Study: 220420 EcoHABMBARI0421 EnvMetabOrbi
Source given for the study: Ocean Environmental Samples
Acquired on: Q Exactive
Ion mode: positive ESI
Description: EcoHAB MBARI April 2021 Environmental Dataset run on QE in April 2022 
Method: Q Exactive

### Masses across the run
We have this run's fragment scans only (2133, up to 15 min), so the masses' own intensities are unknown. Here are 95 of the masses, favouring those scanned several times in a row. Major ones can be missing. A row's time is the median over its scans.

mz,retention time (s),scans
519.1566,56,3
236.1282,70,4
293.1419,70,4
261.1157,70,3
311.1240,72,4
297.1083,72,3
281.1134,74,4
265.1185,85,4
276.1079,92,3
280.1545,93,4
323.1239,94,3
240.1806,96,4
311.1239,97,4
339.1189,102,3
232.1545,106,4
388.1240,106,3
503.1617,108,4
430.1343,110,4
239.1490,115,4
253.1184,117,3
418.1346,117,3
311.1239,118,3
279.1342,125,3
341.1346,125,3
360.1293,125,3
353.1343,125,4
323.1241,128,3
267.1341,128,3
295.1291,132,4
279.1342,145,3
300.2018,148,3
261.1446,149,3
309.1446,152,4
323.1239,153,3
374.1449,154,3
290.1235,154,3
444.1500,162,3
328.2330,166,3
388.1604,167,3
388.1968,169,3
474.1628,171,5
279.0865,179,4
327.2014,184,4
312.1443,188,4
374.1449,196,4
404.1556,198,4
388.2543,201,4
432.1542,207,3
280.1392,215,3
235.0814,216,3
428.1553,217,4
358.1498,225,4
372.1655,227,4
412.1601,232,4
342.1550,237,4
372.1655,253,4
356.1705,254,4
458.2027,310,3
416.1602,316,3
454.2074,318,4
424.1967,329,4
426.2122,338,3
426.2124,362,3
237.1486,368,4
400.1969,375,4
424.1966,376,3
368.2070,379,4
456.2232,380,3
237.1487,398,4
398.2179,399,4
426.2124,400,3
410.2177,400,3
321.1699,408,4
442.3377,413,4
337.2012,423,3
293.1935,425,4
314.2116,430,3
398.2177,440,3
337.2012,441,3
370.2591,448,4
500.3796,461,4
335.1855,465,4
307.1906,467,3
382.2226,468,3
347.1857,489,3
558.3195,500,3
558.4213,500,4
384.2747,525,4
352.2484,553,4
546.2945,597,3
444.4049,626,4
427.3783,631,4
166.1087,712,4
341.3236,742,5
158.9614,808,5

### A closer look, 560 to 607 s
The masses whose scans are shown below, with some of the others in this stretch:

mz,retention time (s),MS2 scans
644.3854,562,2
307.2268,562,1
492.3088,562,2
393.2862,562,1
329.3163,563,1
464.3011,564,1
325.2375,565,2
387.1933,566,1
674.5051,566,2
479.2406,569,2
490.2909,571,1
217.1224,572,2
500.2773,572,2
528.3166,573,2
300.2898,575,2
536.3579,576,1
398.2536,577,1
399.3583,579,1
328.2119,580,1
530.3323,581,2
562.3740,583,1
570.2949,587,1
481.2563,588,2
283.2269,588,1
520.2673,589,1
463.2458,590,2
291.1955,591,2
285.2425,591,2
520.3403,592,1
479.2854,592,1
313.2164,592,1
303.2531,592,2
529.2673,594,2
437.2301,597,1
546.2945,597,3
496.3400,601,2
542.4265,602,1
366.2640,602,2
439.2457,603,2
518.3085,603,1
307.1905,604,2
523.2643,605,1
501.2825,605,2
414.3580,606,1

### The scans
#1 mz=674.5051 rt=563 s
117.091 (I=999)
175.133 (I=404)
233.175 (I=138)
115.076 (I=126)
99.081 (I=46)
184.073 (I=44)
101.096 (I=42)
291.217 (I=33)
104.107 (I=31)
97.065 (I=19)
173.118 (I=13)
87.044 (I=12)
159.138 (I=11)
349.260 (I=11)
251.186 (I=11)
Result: Likely PPG (11), CC(O)COC(C)COC(C)COC(C)COC(C)COC(C)COC(C)COC(C)COC(C)COC(C)COC(C)CO (C33H68O12, [M+NH4]+). Class: Organooxygen compounds.
Assigned peaks:
  99.081 C6H11O+
  101.096 C6H13O+
  115.076 C6H11O2+
  117.091 C6H13O2+
  175.133 C9H19O3+
  233.175 C12H25O4+
Possible structures for C33H68O12 [M+NH4]+ (probability):
  PPG (11), CC(O)COC(C)COC(C)COC(C)COC(C)COC(C)COC(C)COC(C)COC(C)COC(C)COC(C)CO (0.71)
  none of these (0.29)

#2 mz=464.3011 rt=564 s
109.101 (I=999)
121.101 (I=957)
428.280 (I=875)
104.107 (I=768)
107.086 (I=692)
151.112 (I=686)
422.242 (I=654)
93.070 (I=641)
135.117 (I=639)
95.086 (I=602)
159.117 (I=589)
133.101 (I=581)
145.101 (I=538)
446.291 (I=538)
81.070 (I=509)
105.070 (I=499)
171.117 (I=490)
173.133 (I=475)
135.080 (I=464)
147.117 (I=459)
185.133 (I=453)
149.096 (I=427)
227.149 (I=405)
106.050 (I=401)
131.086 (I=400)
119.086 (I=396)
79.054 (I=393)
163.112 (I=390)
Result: Composition C26H42NO6+; not identified further.
Assigned peaks:
  79.054 C6H7+
  81.070 C6H9+
  93.070 C7H9+
  95.086 C7H11+
  104.107 C5H14NO+
  105.070 C8H9+
  106.050 C3H8NO3+
  107.086 C8H11+
  109.101 C8H13+
  119.086 C9H11+
  121.101 C9H13+
  131.086 C10H11+
  133.101 C10H13+
  135.080 C9H11O+
  135.117 C10H15+
  145.101 C11H13+
  147.117 C11H15+
  149.096 C10H13O+
  151.112 C10H15O+
  159.117 C12H15+
  163.112 C11H15O+
  171.117 C13H15+
  173.133 C13H17+
  185.133 C14H17+
  428.280 C26H38NO4+ (2 H2O lost)
  446.291 C26H40NO5+ (H2O lost)

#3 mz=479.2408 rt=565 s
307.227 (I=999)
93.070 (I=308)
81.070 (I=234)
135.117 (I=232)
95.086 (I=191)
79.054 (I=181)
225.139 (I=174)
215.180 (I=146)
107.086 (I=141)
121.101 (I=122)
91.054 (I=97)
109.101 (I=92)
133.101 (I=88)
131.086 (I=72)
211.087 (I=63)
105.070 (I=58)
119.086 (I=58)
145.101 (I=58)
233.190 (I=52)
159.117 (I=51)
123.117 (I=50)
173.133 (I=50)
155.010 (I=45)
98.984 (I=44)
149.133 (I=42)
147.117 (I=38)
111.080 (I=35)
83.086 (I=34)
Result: Probably LPG 16:3, C22H39O9P, as [M+H]+.
Assigned peaks:
  79.054 C6H7+
  81.070 C6H9+
  91.054 C7H7+
  93.070 C7H9+
  95.086 C7H11+
  98.984 H4O4P+
  105.070 C8H9+
  107.086 C8H11+
  109.101 C8H13+
  119.086 C9H11+
  121.101 C9H13+
  123.117 C9H15+
  131.086 C10H11+
  133.101 C10H13+
  135.117 C10H15+
  145.101 C11H13+
  149.133 C11H17+
  155.010 C3H8O5P+
  159.117 C12H15+
  173.133 C13H17+
  215.180 C16H23+
  233.190 C16H25O+
  307.227 C19H31O3+ (C3H9O6P lost)

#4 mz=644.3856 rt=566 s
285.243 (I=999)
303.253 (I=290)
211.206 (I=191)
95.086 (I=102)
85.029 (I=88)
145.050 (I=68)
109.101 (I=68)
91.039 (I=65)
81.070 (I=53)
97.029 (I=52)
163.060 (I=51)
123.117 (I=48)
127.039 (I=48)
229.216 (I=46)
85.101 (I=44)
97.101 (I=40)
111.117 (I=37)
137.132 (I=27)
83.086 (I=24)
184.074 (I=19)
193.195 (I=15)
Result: Best ion formula, uncertain: C29H58NO14+.
Assigned peaks:
  81.070 C6H9+
  85.029 C4H5O2+
  85.101 C6H13+
  91.039 C3H7O3+
  95.086 C7H11+
  97.029 C5H5O2+
  109.101 C8H13+
  123.117 C9H15+
  127.039 C6H7O3+
  145.050 C6H9O4+
  163.060 C6H11O5+
  211.206 C14H27O+
  229.216 C14H29O2+
  285.243 C17H33O3+
  303.253 C17H35O4+

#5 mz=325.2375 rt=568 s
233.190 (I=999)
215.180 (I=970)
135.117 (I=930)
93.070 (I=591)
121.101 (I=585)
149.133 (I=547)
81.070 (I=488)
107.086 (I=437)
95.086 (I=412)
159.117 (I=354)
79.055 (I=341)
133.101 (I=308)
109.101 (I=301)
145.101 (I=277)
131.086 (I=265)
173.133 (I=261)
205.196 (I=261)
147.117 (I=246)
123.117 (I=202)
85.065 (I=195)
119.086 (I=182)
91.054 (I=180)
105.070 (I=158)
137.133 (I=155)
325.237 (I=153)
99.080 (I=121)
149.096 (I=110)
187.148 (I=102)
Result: Composition C19H33O4+; not identified further.
Assigned peaks:
  79.055 C6H7+
  81.070 C6H9+
  85.065 C5H9O+
  91.054 C7H7+
  93.070 C7H9+
  95.086 C7H11+
  99.080 C6H11O+
  105.070 C8H9+
  107.086 C8H11+
  109.101 C8H13+
  119.086 C9H11+
  121.101 C9H13+
  123.117 C9H15+
  131.086 C10H11+
  133.101 C10H13+ (C9H20O4 lost)
  135.117 C10H15+ (C9H18O4 lost)
  137.133 C10H17+ (C9H16O4 lost)
  145.101 C11H13+
  147.117 C11H15+ (C8H18O4 lost)
  149.096 C10H13O+ (C9H20O3 lost)
  149.133 C11H17+ (C8H16O4 lost)
  159.117 C12H15+
  173.133 C13H17+
  205.196 C15H25+ (C4H8O4 lost)
  215.180 C16H23+
  233.190 C16H25O+ (C3H8O3 lost)
  325.237 precursor

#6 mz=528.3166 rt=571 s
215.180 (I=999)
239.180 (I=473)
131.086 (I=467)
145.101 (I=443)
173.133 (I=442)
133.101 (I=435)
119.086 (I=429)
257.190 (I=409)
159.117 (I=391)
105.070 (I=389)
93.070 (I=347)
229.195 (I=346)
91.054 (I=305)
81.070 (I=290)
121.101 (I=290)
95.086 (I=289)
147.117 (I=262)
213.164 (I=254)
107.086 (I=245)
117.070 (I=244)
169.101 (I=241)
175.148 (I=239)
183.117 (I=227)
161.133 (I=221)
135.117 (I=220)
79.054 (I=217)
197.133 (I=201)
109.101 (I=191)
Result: Best ion formula, uncertain: C27H46NO9+.
Assigned peaks:
  79.054 C6H7+
  81.070 C6H9+
  91.054 C7H7+
  93.070 C7H9+
  95.086 C7H11+
  105.070 C8H9+
  107.086 C8H11+
  109.101 C8H13+
  117.070 C9H9+
  119.086 C9H11+
  121.101 C9H13+
  131.086 C10H11+
  133.101 C10H13+
  135.117 C10H15+
  145.101 C11H13+
  147.117 C11H15+
  159.117 C12H15+
  161.133 C12H17+
  169.101 C13H13+
  173.133 C13H17+
  175.148 C13H19+
  183.117 C14H15+
  197.133 C15H17+
  213.164 C16H21+
  215.180 C16H23+
  229.195 C17H25+
  239.180 C18H23+
  257.190 C18H25O+

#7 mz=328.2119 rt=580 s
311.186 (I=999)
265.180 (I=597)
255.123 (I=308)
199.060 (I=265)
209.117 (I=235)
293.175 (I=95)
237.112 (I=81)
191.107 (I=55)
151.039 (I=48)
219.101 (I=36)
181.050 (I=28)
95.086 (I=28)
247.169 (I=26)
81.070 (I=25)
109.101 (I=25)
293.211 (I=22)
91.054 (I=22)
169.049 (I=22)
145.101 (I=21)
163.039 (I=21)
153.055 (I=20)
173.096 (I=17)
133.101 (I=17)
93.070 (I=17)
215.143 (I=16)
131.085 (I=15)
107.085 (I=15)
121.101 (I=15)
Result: Ion C17H30NO5+, likely [M+NH4]+ of C17H26O5; structure open.
Assigned peaks:
  151.039 C8H7O3+
  199.060 C9H11O5+ (C8H19N lost)
  209.117 C12H17O3+ (C5H13NO2 lost)
  255.123 C13H19O5+ (C4H11N lost)
  265.180 C16H25O3+ (CH5NO2 lost)
  293.175 C17H25O4+ (H2O + NH3 lost)
  311.186 C17H27O5+ (NH3 lost)

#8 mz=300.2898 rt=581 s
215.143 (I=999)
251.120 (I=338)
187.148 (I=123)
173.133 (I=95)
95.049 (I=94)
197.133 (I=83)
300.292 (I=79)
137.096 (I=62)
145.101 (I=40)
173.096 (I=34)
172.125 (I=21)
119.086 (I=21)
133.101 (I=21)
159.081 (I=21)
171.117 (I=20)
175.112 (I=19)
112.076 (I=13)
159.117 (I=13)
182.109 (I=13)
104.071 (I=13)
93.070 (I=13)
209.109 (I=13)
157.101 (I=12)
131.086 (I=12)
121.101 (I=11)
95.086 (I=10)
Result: Best ion formula, uncertain: C18H38NO2+. Some main peaks are unassigned, so the spectrum may be mixed.

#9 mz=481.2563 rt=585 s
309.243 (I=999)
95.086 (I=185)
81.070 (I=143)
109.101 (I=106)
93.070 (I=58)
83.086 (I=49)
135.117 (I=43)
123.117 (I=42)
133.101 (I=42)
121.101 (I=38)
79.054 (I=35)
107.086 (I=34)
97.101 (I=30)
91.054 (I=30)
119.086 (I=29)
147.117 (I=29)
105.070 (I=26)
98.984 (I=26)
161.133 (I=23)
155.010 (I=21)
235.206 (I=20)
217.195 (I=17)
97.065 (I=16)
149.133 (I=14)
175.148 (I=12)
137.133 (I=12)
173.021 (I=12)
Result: [M+H]+ of LPG 16:2, C22H41O9P.
Assigned peaks:
  81.070 C6H9+
  83.086 C6H11+
  93.070 C7H9+
  95.086 C7H11+
  109.101 C8H13+
  123.117 C9H15+
  133.101 C10H13+
  135.117 C10H15+
  309.243 C19H33O3+ (C3H9O6P lost)

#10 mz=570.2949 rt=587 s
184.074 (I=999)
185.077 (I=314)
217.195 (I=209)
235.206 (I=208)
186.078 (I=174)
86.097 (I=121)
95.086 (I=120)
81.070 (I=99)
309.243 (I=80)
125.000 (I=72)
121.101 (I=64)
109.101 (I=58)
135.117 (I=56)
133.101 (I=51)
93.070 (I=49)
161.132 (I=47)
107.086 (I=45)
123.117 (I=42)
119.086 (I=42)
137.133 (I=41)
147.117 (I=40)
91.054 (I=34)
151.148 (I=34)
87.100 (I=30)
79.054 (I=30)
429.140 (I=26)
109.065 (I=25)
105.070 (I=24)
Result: Low-mass fragments fit 135.117 C10H15+, 133.101 C10H13+, 121.101 C9H13+, 109.101 C8H13+, 95.086 C7H11+, 86.097 C5H12N+, 81.070 C6H9+.

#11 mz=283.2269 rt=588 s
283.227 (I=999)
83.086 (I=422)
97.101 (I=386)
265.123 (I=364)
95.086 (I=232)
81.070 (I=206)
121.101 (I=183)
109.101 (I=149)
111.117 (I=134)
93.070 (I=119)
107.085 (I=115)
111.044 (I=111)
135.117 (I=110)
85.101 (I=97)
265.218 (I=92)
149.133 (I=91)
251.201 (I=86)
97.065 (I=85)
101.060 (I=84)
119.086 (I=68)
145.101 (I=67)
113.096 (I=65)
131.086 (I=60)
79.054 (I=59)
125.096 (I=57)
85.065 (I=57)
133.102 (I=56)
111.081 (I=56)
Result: Composition C17H31O3+; not identified further.
Assigned peaks:
  79.054 C6H7+
  81.070 C6H9+
  83.086 C6H11+
  85.065 C5H9O+ (C12H22O2 lost)
  85.101 C6H13+ (C11H18O3 lost)
  93.070 C7H9+ (C10H22O3 lost)
  95.086 C7H11+ (C10H20O3 lost)
  97.065 C6H9O+ (C11H22O2 lost)
  97.101 C7H13+ (C10H18O3 lost)
  101.060 C5H9O2+ (C12H22O lost)
  107.085 C8H11+ (C9H20O3 lost)
  109.101 C8H13+ (C9H18O3 lost)
  111.044 C6H7O2+ (C11H24O lost)
  111.081 C7H11O+ (C10H20O2 lost)
  111.117 C8H15+ (C9H16O3 lost)
  113.096 C7H13O+ (C10H18O2 lost)
  119.086 C9H11+
  121.101 C9H13+ (C8H18O3 lost)
  125.096 C8H13O+ (C9H18O2 lost)
  131.086 C10H11+
  133.102 C10H13+
  135.117 C10H15+ (C7H16O3 lost)
  145.101 C11H13+
  149.133 C11H17+ (C6H14O3 lost)
  251.201 C16H27O2+ (CH4O lost)
  283.227 precursor

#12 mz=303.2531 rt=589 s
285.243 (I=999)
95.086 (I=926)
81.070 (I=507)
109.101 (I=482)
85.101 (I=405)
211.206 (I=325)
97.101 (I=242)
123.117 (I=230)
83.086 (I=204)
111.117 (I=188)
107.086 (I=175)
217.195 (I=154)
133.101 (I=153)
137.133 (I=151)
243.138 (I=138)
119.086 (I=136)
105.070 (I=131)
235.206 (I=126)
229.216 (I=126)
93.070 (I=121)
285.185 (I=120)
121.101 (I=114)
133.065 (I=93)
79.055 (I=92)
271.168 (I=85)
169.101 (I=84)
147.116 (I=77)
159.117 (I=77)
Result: Tentatively the lipid MG 14:0 (C17H34O4, [M+H]+).
Assigned peaks:
  79.055 C6H7+
  81.070 C6H9+
  83.086 C6H11+
  85.101 C6H13+
  93.070 C7H9+
  95.086 C7H11+
  97.101 C7H13+
  105.070 C8H9+
  107.086 C8H11+
  109.101 C8H13+
  111.117 C8H15+ (C9H20O4 lost)
  119.086 C9H11+
  121.101 C9H13+
  123.117 C9H15+
  133.101 C10H13+
  137.133 C10H17+
  147.116 C11H15+
  159.117 C12H15+
  211.206 C14H27O+ (C3H8O3 lost)
  217.195 C16H25+
  229.216 C14H29O2+ (C3H6O2 lost)
  235.206 C16H27O+
  285.243 C17H33O3+ (H2O lost)

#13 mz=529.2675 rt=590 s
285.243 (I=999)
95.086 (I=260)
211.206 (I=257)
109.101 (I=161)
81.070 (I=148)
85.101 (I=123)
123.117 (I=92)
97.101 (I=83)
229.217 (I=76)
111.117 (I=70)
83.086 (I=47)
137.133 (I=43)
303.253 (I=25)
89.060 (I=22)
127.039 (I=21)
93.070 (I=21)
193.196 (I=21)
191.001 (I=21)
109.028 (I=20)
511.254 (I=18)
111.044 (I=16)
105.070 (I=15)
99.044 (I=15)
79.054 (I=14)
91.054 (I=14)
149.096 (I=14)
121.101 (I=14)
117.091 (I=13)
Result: Probably SQMG 14:0, C23H44O11S, as [M+H]+.
Assigned peaks:
  81.070 C6H9+
  83.086 C6H11+
  85.101 C6H13+
  95.086 C7H11+
  97.101 C7H13+
  109.101 C8H13+
  111.117 C8H15+
  123.117 C9H15+
  137.133 C10H17+
  211.206 C14H27O+
  229.217 C14H29O2+
  285.243 C17H33O3+

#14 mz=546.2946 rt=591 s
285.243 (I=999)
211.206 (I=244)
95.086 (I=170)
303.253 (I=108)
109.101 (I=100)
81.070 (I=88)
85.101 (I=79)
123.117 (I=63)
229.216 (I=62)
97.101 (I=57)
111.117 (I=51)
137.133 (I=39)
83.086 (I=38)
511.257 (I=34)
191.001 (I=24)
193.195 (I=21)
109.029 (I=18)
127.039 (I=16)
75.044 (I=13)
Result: Comes out with scan 13, and the two masses fit one molecule, C23H44O11S, as [M+H]+ there and [M+NH4]+ here. Tentatively the lipid SQMG 14:0 (C23H44O11S, [M+NH4]+).
Assigned peaks:
  81.070 C6H9+
  85.101 C6H13+
  95.086 C7H11+
  97.101 C7H13+
  109.101 C8H13+
  111.117 C8H15+
  123.117 C9H15+
  211.206 C14H27O+
  229.216 C14H29O2+
  285.243 C17H33O3+
  303.253 C17H35O4+

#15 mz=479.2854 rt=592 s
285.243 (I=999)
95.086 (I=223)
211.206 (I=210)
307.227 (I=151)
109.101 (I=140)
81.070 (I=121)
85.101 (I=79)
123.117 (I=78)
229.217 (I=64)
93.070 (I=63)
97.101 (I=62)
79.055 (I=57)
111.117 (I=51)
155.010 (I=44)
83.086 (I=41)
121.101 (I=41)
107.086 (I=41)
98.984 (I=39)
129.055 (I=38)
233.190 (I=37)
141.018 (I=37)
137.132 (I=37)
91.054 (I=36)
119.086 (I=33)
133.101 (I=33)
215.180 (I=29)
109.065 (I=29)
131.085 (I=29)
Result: Ion C23H43O10+, likely [M+H]+ of C23H42O10; structure open.
Assigned peaks:
  79.055 C6H7+
  81.070 C6H9+
  83.086 C6H11+
  85.101 C6H13+
  93.070 C7H9+
  95.086 C7H11+
  97.101 C7H13+
  107.086 C8H11+
  109.101 C8H13+
  111.117 C8H15+
  121.101 C9H13+
  123.117 C9H15+
  211.206 C14H27O+
  229.217 C14H29O2+
  285.243 C17H33O3+ (C6H10O7 lost)

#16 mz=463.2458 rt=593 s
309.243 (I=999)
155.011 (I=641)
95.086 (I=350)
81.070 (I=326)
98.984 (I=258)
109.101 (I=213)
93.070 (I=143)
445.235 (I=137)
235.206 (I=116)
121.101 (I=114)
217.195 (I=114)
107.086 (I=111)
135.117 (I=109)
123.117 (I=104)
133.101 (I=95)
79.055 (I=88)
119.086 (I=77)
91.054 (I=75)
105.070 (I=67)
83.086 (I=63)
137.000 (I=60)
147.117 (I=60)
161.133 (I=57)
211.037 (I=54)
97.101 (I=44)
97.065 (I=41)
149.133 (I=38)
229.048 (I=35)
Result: Appears at about the same time as scan 9, and together they fit one molecule, C22H41O9P, as [M+H]+ there and [M+H-H2O]+ here. So this ion is probably C22H40O8P+.
Assigned peaks:
  79.055 C6H7+
  81.070 C6H9+
  83.086 C6H11+
  91.054 C7H7+
  93.070 C7H9+
  95.086 C7H11+
  97.065 C6H9O+
  97.101 C7H13+
  98.984 H4O4P+
  105.070 C8H9+
  107.086 C8H11+
  109.101 C8H13+
  119.086 C9H11+
  121.101 C9H13+
  123.117 C9H15+
  133.101 C10H13+
  135.117 C10H15+
  137.000 C3H6O4P+
  147.117 C11H15+
  155.011 C3H8O5P+
  161.133 C12H17+
  211.037 C6H12O6P+
  217.195 C16H25+
  235.206 C16H27O+
  309.243 C19H33O3+ (C3H7O5P lost)
  445.235 C22H38O7P+ (H2O lost)

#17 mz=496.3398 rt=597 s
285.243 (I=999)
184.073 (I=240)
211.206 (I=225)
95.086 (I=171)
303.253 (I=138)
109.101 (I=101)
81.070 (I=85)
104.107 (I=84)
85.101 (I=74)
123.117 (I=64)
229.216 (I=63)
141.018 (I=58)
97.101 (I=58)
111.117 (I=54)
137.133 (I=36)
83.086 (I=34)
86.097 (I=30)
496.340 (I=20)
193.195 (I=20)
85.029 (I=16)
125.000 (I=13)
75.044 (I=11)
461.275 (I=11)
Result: Composition C24H51NO7P+; not identified further. Class: Glycerophospholipids.
Assigned peaks:
  81.070 C6H9+
  85.101 C6H13+
  95.086 C7H11+
  97.101 C7H13+
  104.107 C5H14NO+
  109.101 C8H13+
  111.117 C8H15+
  123.117 C9H15+
  141.018 C6H5O4+
  184.073 C5H15NO4P+
  211.206 C14H27O+
  229.216 C14H29O2+
  285.243 C17H33O3+
  303.253 C17H35O4+ (C7H16NO3P lost)
  496.340 precursor

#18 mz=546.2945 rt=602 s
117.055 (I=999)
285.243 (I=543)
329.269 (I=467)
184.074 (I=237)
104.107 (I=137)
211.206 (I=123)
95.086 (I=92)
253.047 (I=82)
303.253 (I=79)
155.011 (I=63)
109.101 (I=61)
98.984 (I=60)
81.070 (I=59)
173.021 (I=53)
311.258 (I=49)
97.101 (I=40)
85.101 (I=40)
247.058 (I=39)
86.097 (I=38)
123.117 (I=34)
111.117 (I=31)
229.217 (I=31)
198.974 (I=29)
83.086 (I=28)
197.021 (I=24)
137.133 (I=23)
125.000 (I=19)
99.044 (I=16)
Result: This mass peaks at the same time as that of scan 13, and the two masses fit one molecule, C23H44O11S, as [M+H]+ there and [M+NH4]+ here. Tentatively the lipid SQMG 14:0 (C23H44O11S, [M+NH4]+). A better scan would help confirm this.
Assigned peaks:
  81.070 C6H9+
  85.101 C6H13+
  95.086 C7H11+
  97.101 C7H13+
  109.101 C8H13+
  117.055 C5H9O3+
  211.206 C14H27O+
  285.243 C17H33O3+
  303.253 C17H35O4+
  311.258 C19H35O3+
  329.269 C19H37O4+

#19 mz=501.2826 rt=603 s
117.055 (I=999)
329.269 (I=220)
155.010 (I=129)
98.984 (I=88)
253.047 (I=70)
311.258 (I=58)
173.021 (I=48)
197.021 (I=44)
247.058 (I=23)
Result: Tentatively the lipid LPG 16:0;O (C22H45O10P, [M+H]+).
Assigned peaks:
  98.984 H4O4P+
  117.055 C5H9O3+
  155.010 C3H8O5P+
  173.021 C3H10O6P+
  197.021 C5H10O6P+
  253.047 C8H14O7P+
  311.258 C19H35O3+
  329.269 C19H37O4+ (C3H9O6P lost)

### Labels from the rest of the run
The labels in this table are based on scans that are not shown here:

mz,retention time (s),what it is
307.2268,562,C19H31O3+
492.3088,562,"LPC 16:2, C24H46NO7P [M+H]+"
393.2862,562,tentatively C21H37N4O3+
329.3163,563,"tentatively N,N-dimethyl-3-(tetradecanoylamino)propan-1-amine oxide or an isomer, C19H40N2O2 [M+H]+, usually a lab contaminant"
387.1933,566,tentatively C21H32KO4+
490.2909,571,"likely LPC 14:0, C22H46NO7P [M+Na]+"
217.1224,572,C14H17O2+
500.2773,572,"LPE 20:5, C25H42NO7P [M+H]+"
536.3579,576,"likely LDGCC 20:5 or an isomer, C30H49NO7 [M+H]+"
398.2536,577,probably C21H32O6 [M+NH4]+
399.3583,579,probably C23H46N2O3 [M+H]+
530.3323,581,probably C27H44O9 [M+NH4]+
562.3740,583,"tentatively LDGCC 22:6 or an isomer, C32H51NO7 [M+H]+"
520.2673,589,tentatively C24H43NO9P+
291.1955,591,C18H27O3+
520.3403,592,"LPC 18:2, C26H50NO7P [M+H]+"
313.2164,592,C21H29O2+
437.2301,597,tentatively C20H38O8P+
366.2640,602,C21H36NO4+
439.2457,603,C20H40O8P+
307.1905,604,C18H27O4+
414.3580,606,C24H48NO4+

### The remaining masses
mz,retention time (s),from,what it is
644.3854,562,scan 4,tentatively C29H58NO14+
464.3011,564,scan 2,C26H42NO6+
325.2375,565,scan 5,C19H33O4+
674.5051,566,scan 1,"likely PPG (11), C33H68O12 [M+NH4]+, usually a lab contaminant"
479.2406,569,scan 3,"likely LPG 16:3, C22H39O9P [M+H]+"
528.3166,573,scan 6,tentatively C27H46NO9+
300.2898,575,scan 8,tentatively C18H38NO2+ (the spectrum may be mixed)
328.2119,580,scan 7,probably C17H26O5 [M+NH4]+
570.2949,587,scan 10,unknown
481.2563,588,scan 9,"LPG 16:2, C22H41O9P [M+H]+"
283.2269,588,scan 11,C17H31O3+
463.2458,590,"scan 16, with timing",probably [M+H-H2O]+ of the molecule that gives 481.2563 (LPG 16:2)
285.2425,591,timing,probably [M+H-H2O]+ of the molecule that gives 303.2531 (tentatively MG 14:0)
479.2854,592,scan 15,probably C23H42O10 [M+H]+
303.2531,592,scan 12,"tentatively MG 14:0, C17H34O4 [M+H]+"
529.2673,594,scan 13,"likely SQMG 14:0, C23H44O11S [M+H]+"
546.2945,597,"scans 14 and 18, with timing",probably [M+NH4]+ of the molecule that gives 529.2673 (likely SQMG 14:0)
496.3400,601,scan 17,C24H51NO7P+
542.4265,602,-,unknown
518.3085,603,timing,probably [M+NH4]+ of the molecule that gives 501.2825 (tentatively LPG 16:0;O)
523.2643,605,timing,probably [M+Na]+ of the molecule that gives 501.2825 (tentatively LPG 16:0;O)
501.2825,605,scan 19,"tentatively LPG 16:0;O, C22H45O10P [M+H]+"

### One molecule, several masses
- At 588 s, 2 masses probably come from one molecule, LPG 16:2 (C22H41O9P): 481.2563 [M+H]+ and 463.2458 [M+H-H2O]+.
- At 592 s, 2 masses probably come from one molecule, tentatively MG 14:0 (C17H34O4): 303.2531 [M+H]+ and 285.2425 [M+H-H2O]+.
- At 594 s, 2 masses probably come from one molecule, likely SQMG 14:0 (C23H44O11S): 529.2673 [M+H]+ and 546.2945 [M+NH4]+.
- At 605 s, 3 masses probably come from one molecule, tentatively LPG 16:0;O (C22H45O10P): 501.2825 [M+H]+, 523.2643 [M+Na]+ and 518.3085 [M+NH4]+.